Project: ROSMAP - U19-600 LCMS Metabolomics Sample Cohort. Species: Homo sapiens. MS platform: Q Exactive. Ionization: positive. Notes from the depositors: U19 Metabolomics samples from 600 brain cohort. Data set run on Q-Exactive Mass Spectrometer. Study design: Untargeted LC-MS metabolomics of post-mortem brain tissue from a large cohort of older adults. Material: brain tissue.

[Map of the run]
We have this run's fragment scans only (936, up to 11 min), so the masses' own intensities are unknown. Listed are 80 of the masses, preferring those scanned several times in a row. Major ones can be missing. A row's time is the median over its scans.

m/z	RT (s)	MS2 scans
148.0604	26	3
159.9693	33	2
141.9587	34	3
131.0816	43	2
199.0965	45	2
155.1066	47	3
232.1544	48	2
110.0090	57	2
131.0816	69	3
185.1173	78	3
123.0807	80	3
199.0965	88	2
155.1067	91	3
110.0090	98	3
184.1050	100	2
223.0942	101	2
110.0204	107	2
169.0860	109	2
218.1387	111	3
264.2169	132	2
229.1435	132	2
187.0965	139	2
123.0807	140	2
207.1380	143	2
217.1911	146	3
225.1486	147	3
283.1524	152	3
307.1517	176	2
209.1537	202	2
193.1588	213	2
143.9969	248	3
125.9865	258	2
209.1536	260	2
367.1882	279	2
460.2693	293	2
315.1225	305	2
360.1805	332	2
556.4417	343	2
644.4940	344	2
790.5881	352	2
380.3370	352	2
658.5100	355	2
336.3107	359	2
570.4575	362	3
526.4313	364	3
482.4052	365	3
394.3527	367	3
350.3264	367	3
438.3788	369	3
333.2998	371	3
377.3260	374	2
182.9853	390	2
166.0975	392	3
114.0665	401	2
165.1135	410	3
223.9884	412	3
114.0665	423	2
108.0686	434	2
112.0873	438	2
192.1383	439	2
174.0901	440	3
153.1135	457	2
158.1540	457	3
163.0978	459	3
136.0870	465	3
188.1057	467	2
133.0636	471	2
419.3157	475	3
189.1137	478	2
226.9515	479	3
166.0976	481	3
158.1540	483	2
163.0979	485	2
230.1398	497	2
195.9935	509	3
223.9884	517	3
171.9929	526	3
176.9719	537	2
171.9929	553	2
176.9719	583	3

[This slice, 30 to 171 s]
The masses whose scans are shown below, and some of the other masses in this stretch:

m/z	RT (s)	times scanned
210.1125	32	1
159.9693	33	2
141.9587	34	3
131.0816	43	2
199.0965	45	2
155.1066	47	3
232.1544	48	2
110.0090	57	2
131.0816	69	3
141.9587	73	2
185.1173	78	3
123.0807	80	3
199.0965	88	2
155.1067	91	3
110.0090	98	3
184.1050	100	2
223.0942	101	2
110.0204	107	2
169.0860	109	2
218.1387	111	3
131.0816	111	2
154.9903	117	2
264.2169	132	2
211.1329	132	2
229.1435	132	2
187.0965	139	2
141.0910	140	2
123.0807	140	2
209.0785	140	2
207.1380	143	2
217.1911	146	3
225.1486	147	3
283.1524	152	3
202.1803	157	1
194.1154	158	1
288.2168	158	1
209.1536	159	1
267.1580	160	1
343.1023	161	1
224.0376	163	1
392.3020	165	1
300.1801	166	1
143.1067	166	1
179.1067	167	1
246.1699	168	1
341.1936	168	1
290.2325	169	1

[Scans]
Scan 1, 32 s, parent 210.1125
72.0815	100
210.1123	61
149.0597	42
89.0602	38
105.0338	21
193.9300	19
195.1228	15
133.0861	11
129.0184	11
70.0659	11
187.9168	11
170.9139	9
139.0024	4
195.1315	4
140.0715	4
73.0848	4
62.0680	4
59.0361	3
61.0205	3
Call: Ion C11H16NO3+, likely [M+H]+ of C11H15NO3; structure open.
Annotated peaks:
70.0659 C4H8N+
72.0815 C4H10N+
105.0338 C7H5O+
149.0597 C9H9O2+ (C2H7NO lost)
210.1123 C11H16NO3+ (precursor)

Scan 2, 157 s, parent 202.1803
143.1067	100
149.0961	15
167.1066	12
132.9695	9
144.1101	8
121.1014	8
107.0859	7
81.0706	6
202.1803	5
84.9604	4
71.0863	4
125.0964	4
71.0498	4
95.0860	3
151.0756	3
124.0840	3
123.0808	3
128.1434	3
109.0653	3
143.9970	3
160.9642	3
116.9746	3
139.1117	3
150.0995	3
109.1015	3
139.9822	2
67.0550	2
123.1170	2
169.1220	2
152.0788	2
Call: Ion C11H24NO2+, likely [M]+ of C11H24NO2; structure open.
Candidates for C11H24NO2 [M]+, with the chance of each:
Hexanoylcholine, CCCCCC(=O)OCC[N+](C)(C)C 0.18
2-(2,3-dimethylbutanoyloxy)ethyl-trimethylazanium, CC(C)C(C)C(=O)OCC[N+](C)(C)C 0.04
none of these 0.78
Annotated peaks:
71.0863 C5H11+
81.0706 C6H9+
107.0859 C8H11+
121.1014 C9H13+
143.1067 C8H15O2+ (C3H9N lost)
202.1803 C11H24NO2+ (precursor)

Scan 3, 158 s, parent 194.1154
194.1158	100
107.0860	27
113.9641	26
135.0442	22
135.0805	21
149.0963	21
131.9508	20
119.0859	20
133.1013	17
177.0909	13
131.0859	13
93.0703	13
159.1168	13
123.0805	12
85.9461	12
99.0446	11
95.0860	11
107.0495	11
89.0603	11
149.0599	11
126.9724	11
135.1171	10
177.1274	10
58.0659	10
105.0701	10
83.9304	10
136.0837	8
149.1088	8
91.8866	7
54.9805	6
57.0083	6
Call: Fragments with one fitting formula: 99.0446 C5H7O2+, 95.0860 C7H11+, 89.0603 C4H9O2+.

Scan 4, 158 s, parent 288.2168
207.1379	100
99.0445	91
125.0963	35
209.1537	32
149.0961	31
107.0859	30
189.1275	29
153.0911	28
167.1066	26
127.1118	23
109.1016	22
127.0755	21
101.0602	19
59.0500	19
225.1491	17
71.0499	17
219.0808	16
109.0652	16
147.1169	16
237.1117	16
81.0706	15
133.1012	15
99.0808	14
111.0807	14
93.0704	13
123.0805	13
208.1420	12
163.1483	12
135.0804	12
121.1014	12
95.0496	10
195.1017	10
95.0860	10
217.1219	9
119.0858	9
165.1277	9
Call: Ion C15H30NO4+, likely [M+NH4]+ of C15H26O4; structure open.
Annotated peaks:
59.0500 C3H7O+
71.0499 C4H7O+
81.0706 C6H9+
93.0704 C7H9+
95.0496 C6H7O+
95.0860 C7H11+
99.0445 C5H7O2+
99.0808 C6H11O+
101.0602 C5H9O2+
107.0859 C8H11+
109.0652 C7H9O+
109.1016 C8H13+
111.0807 C7H11O+
119.0858 C9H11+
121.1014 C9H13+
123.0805 C8H11O+
125.0963 C8H13O+
127.0755 C7H11O2+
127.1118 C8H15O+
133.1012 C10H13+
135.0804 C9H11O+
147.1169 C11H15+
149.0961 C10H13O+
153.0911 C9H13O2+
163.1483 C12H19+
189.1275 C13H17O+
207.1379 C13H19O2+
209.1537 C13H21O2+
225.1491 C13H21O3+

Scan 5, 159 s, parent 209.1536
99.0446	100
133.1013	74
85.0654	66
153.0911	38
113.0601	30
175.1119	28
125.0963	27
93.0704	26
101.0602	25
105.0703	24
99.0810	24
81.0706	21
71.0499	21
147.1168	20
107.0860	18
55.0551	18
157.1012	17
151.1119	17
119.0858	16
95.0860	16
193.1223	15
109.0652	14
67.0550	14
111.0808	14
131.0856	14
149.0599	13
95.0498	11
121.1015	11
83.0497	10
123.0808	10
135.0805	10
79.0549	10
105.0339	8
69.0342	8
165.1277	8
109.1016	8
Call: Ion C13H21O2+, likely [M+H]+ of C13H20O2; structure open.
Annotated peaks:
55.0551 C4H7+
67.0550 C5H7+
69.0342 C4H5O+
71.0499 C4H7O+
79.0549 C6H7+
81.0706 C6H9+
83.0497 C5H7O+
85.0654 C5H9O+
93.0704 C7H9+
95.0498 C6H7O+
95.0860 C7H11+
99.0446 C5H7O2+
99.0810 C6H11O+
101.0602 C5H9O2+
105.0339 C7H5O+
105.0703 C8H9+
107.0860 C8H11+
109.0652 C7H9O+
109.1016 C8H13+
111.0808 C7H11O+ (C6H10O lost)
113.0601 C6H9O2+ (C7H12 lost)
119.0858 C9H11+ (C4H10O2 lost)
121.1015 C9H13+ (C4H8O2 lost)
123.0808 C8H11O+ (C5H10O lost)
125.0963 C8H13O+ (C5H8O lost)
131.0856 C10H11+
133.1013 C10H13+ (C3H8O2 lost)
135.0805 C9H11O+ (C4H10O lost)
147.1168 C11H15+ (C2H6O2 lost)
151.1119 C10H15O+ (C3H6O lost)
153.0911 C9H13O2+ (C4H8 lost)
157.1012 C12H13+
165.1277 C11H17O+ (C2H4O lost)
175.1119 C12H15O+
193.1223 C12H17O2+ (CH4 lost)

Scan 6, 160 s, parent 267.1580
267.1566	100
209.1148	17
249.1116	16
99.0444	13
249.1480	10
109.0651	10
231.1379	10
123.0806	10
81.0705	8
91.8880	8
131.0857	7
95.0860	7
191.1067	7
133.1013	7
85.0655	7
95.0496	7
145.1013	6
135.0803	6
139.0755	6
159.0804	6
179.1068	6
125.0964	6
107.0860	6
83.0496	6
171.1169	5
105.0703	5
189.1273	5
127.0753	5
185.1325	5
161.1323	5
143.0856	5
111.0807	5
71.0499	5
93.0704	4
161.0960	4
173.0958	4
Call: Neutral losses: H2O to 249.1480, 2 H2O to 231.1379. Fragments with one fitting formula: 145.1013 C11H13+, 133.1013 C10H13+, 131.0857 C10H11+, 127.0753 C7H11O2+, 125.0964 C8H13O+, 123.0806 C8H11O+, 111.0807 C7H11O+, 109.0651 C7H9O+, 107.0860 C8H11+, 105.0703 C8H9+, 99.0444 C5H7O2+, 95.0860 C7H11+, 95.0496 C6H7O+, 93.0704 C7H9+, 83.0496 C5H7O+, 81.0705 C6H9+.

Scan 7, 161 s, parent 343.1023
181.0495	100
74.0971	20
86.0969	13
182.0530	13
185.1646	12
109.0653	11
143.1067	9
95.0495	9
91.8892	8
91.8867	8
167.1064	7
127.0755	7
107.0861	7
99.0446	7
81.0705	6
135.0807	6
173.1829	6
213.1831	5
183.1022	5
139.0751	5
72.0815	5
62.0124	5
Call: Neutral losses: C6H10O5 to 181.0495. Fragments with one fitting formula: 143.1067 C8H15O2+, 135.0807 C9H11O+, 127.0755 C7H11O2+, 109.0653 C7H9O+, 107.0861 C8H11+, 99.0446 C5H7O2+, 95.0495 C6H7O+, 86.0969 C5H12N+, 81.0705 C6H9+.

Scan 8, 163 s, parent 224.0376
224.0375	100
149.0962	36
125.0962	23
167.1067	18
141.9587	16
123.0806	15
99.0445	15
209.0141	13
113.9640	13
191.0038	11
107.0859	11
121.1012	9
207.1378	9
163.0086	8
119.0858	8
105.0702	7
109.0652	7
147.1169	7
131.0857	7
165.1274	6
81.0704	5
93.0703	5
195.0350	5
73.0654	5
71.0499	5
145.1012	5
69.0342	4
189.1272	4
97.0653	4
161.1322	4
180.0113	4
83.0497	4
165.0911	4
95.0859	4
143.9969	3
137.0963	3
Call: The ion is C10H10NO3S+. A better scan would help confirm this.

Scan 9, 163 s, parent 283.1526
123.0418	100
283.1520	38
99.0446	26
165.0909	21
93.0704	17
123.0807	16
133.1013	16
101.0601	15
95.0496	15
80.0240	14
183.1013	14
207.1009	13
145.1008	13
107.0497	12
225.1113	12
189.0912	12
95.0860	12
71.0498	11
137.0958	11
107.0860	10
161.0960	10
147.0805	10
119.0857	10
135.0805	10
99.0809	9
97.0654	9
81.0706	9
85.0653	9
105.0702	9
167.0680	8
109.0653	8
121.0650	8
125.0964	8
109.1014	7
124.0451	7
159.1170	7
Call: Neutral losses: C6H10O4 to 137.0958. Fragments with one fitting formula: 159.1170 C12H15+, 147.0805 C10H11O+, 135.0805 C9H11O+, 133.1013 C10H13+, 125.0964 C8H13O+, 123.0807 C8H11O+, 121.0650 C8H9O+, 119.0857 C9H11+, 109.1014 C8H13+, 109.0653 C7H9O+, 107.0860 C8H11+, 107.0497 C7H7O+, 105.0702 C8H9+, 101.0601 C5H9O2+, 99.0809 C6H11O+, 99.0446 C5H7O2+, 97.0654 C6H9O+, 95.0860 C7H11+, 95.0496 C6H7O+, 93.0704 C7H9+, 85.0653 C5H9O+, 71.0498 C4H7O+.

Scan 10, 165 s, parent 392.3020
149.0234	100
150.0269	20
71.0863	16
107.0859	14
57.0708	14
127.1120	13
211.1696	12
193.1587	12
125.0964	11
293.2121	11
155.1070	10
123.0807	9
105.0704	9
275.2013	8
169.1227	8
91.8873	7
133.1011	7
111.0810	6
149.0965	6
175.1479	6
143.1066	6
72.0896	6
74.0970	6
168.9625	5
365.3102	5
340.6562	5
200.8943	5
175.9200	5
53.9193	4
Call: Fragments with one fitting formula: 169.1227 C10H17O2+, 155.1070 C9H15O2+, 149.0965 C10H13O+, 149.0234 C8H5O3+, 143.1066 C8H15O2+, 133.1011 C10H13+, 127.1120 C8H15O+, 125.0964 C8H13O+, 123.0807 C8H11O+, 111.0810 C7H11O+, 107.0859 C8H11+, 105.0704 C8H9+, 74.0970 C4H12N+.

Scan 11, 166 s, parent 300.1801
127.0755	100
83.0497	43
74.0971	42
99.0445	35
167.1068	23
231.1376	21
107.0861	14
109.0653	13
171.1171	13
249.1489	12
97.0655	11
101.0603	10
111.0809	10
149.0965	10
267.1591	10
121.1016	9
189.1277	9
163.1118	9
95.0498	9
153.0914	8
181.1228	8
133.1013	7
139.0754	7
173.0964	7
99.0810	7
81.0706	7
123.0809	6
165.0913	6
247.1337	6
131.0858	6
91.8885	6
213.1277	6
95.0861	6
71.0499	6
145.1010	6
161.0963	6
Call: Best ion formula, uncertain: C15H26NO5+.
Annotated peaks:
71.0499 C4H7O+
74.0971 C4H12N+
81.0706 C6H9+
83.0497 C5H7O+
95.0498 C6H7O+
95.0861 C7H11+
97.0655 C6H9O+
99.0445 C5H7O2+
99.0810 C6H11O+
101.0603 C5H9O2+
107.0861 C8H11+
109.0653 C7H9O+
111.0809 C7H11O+
121.1016 C9H13+
123.0809 C8H11O+
127.0755 C7H11O2+
131.0858 C10H11+
133.1013 C10H13+
139.0754 C8H11O2+
145.1010 C11H13+
149.0965 C10H13O+
153.0914 C9H13O2+
161.0963 C11H13O+
163.1118 C11H15O+
165.0913 C10H13O2+
167.1068 C10H15O2+
171.1171 C13H15+
173.0964 C12H13O+
181.1228 C11H17O2+
189.1277 C13H17O+
247.1337 C15H19O3+ (2 H2O + NH3 lost)

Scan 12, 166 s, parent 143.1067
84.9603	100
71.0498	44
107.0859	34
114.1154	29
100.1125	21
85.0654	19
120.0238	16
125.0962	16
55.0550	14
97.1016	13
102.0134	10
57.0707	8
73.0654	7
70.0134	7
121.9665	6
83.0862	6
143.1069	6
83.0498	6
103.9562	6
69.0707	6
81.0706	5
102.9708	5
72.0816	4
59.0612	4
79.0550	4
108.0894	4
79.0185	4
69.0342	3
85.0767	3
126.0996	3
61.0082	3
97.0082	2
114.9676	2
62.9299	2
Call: Ion C8H15O2+, likely [M+H]+ of C8H14O2; structure open. Much of the strong signal is not assigned to this ion.

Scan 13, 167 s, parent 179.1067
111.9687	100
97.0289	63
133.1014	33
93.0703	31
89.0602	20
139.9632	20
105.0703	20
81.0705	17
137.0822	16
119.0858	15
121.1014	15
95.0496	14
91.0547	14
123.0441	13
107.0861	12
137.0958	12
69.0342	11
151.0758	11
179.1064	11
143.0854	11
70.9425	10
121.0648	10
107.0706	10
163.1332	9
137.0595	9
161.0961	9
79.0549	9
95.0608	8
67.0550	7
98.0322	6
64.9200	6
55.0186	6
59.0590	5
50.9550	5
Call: The ion is C11H15O2+.
Annotated peaks:
55.0186 C3H3O+
67.0550 C5H7+
69.0342 C4H5O+
79.0549 C6H7+
81.0705 C6H9+ (C5H6O2 lost)
91.0547 C7H7+ (C4H8O2 lost)
93.0703 C7H9+ (C4H6O2 lost)
95.0496 C6H7O+ (C5H8O lost)
97.0289 C5H5O2+ (C6H10 lost)
105.0703 C8H9+ (C3H6O2 lost)
107.0861 C8H11+ (C3H4O2 lost)
119.0858 C9H11+ (C2H4O2 lost)
121.0648 C8H9O+ (C3H6O lost)
121.1014 C9H13+ (C2H2O2 lost)
123.0441 C7H7O2+ (C4H8 lost)
133.1014 C10H13+ (CH2O2 lost)
137.0595 C8H9O2+ (C3H6 lost)
137.0958 C9H13O+ (C2H2O lost)
143.0854 C11H11+ (2 H2O lost)
151.0758 C9H11O2+ (C2H4 lost)
161.0961 C11H13O+ (H2O lost)
179.1064 C11H15O2+ (precursor)

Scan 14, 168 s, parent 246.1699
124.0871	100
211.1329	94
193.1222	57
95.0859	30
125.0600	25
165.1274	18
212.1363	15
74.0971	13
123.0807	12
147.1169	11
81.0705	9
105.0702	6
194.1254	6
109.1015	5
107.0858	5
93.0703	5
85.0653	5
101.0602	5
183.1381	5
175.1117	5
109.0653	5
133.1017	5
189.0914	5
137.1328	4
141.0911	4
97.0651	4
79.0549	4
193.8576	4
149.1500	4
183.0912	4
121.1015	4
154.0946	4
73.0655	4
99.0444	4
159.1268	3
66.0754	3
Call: Ion C12H24NO4+, likely [M+NH4]+ of C12H20O4; structure open.
Annotated peaks:
79.0549 C6H7+
81.0705 C6H9+
85.0653 C5H9O+
93.0703 C7H9+
95.0859 C7H11+
97.0651 C6H9O+
101.0602 C5H9O2+
105.0702 C8H9+
107.0858 C8H11+
109.0653 C7H9O+
109.1015 C8H13+
123.0807 C8H11O+
125.0600 C7H9O2+
133.1017 C10H13+
137.1328 C10H17+
141.0911 C8H13O2+
147.1169 C11H15+
165.1274 C11H17O+
175.1117 C12H15O+
183.1381 C11H19O2+ (CH5NO2 lost)
193.1222 C12H17O2+ (2 H2O + NH3 lost)
211.1329 C12H19O3+ (H2O + NH3 lost)

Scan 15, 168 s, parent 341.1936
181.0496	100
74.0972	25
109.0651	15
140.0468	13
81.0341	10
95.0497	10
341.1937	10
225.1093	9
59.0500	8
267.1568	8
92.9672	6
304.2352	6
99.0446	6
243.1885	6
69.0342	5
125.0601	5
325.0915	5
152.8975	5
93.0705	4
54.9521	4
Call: Fragments with one fitting formula: 125.0601 C7H9O2+, 109.0651 C7H9O+, 99.0446 C5H7O2+, 95.0497 C6H7O+, 81.0341 C5H5O+.

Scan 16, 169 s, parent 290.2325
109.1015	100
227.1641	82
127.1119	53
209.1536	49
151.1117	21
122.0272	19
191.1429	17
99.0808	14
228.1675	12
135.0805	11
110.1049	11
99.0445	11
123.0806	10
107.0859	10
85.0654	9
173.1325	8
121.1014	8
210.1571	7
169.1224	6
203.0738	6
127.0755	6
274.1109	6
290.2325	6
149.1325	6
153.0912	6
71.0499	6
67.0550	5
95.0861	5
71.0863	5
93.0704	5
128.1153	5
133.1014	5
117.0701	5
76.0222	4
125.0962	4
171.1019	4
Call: Ion C15H32NO4+, likely [M+NH4]+ of C15H28O4; structure open.
Annotated peaks:
67.0550 C5H7+
71.0499 C4H7O+
71.0863 C5H11+
85.0654 C5H9O+
93.0704 C7H9+
95.0861 C7H11+
99.0445 C5H7O2+
99.0808 C6H11O+
107.0859 C8H11+
109.1015 C8H13+
117.0701 C9H9+
121.1014 C9H13+
123.0806 C8H11O+
125.0962 C8H13O+
127.0755 C7H11O2+
127.1119 C8H15O+
133.1014 C10H13+
135.0805 C9H11O+
149.1325 C11H17+
151.1117 C10H15O+
153.0912 C9H13O2+
173.1325 C13H17+
191.1429 C13H19O+
209.1536 C13H21O2+
227.1641 C13H23O3+
290.2325 C15H32NO4+ (precursor)

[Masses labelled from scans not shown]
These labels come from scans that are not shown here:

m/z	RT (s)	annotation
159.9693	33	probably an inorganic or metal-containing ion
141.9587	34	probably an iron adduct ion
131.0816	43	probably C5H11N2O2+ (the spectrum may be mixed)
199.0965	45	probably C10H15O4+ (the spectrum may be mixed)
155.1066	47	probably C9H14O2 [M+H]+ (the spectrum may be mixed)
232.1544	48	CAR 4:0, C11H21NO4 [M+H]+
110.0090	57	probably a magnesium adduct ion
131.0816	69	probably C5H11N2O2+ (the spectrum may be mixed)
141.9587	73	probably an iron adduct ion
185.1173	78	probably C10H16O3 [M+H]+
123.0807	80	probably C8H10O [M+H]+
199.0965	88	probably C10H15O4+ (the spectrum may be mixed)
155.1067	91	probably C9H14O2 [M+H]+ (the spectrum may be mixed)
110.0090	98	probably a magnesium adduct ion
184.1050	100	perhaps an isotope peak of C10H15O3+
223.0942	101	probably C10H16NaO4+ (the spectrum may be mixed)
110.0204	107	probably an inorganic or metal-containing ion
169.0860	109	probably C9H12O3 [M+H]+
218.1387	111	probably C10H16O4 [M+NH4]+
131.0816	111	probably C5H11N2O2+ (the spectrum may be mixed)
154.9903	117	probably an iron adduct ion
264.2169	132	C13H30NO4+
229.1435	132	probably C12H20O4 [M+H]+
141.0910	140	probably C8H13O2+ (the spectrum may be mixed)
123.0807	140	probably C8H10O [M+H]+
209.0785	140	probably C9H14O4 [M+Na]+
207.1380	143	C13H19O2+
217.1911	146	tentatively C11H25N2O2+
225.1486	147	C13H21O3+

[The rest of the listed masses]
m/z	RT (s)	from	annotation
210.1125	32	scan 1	probably C11H15NO3 [M+H]+
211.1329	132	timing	probably [M+H-H2O]+ of the molecule that gives 229.1435 (C12H20O4)
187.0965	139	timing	probably [M+H]+ of the molecule that gives 209.0785 (C9H14O4)
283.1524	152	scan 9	unassigned
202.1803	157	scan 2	probably C11H24NO2 [M]+
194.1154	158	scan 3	unassigned
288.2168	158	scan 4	probably C15H26O4 [M+NH4]+
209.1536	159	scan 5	probably C13H20O2 [M+H]+
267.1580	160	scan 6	unassigned
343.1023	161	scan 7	unassigned
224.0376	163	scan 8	probably C10H10NO3S+
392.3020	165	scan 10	unassigned
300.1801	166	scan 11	tentatively C15H26NO5+
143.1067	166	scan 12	probably C8H14O2 [M+H]+ (the spectrum may be mixed)
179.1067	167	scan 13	C11H15O2+
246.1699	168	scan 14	probably C12H20O4 [M+NH4]+
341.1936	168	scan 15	unassigned
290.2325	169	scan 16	probably C15H28O4 [M+NH4]+

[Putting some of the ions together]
- At 132 s, 2 masses probably come from one molecule, C12H20O4: 229.1435 [M+H]+ and 211.1329 [M+H-H2O]+.
- At 140 s, 2 masses probably come from one molecule, C9H14O4: 209.0785 [M+Na]+ and 187.0965 [M+H]+.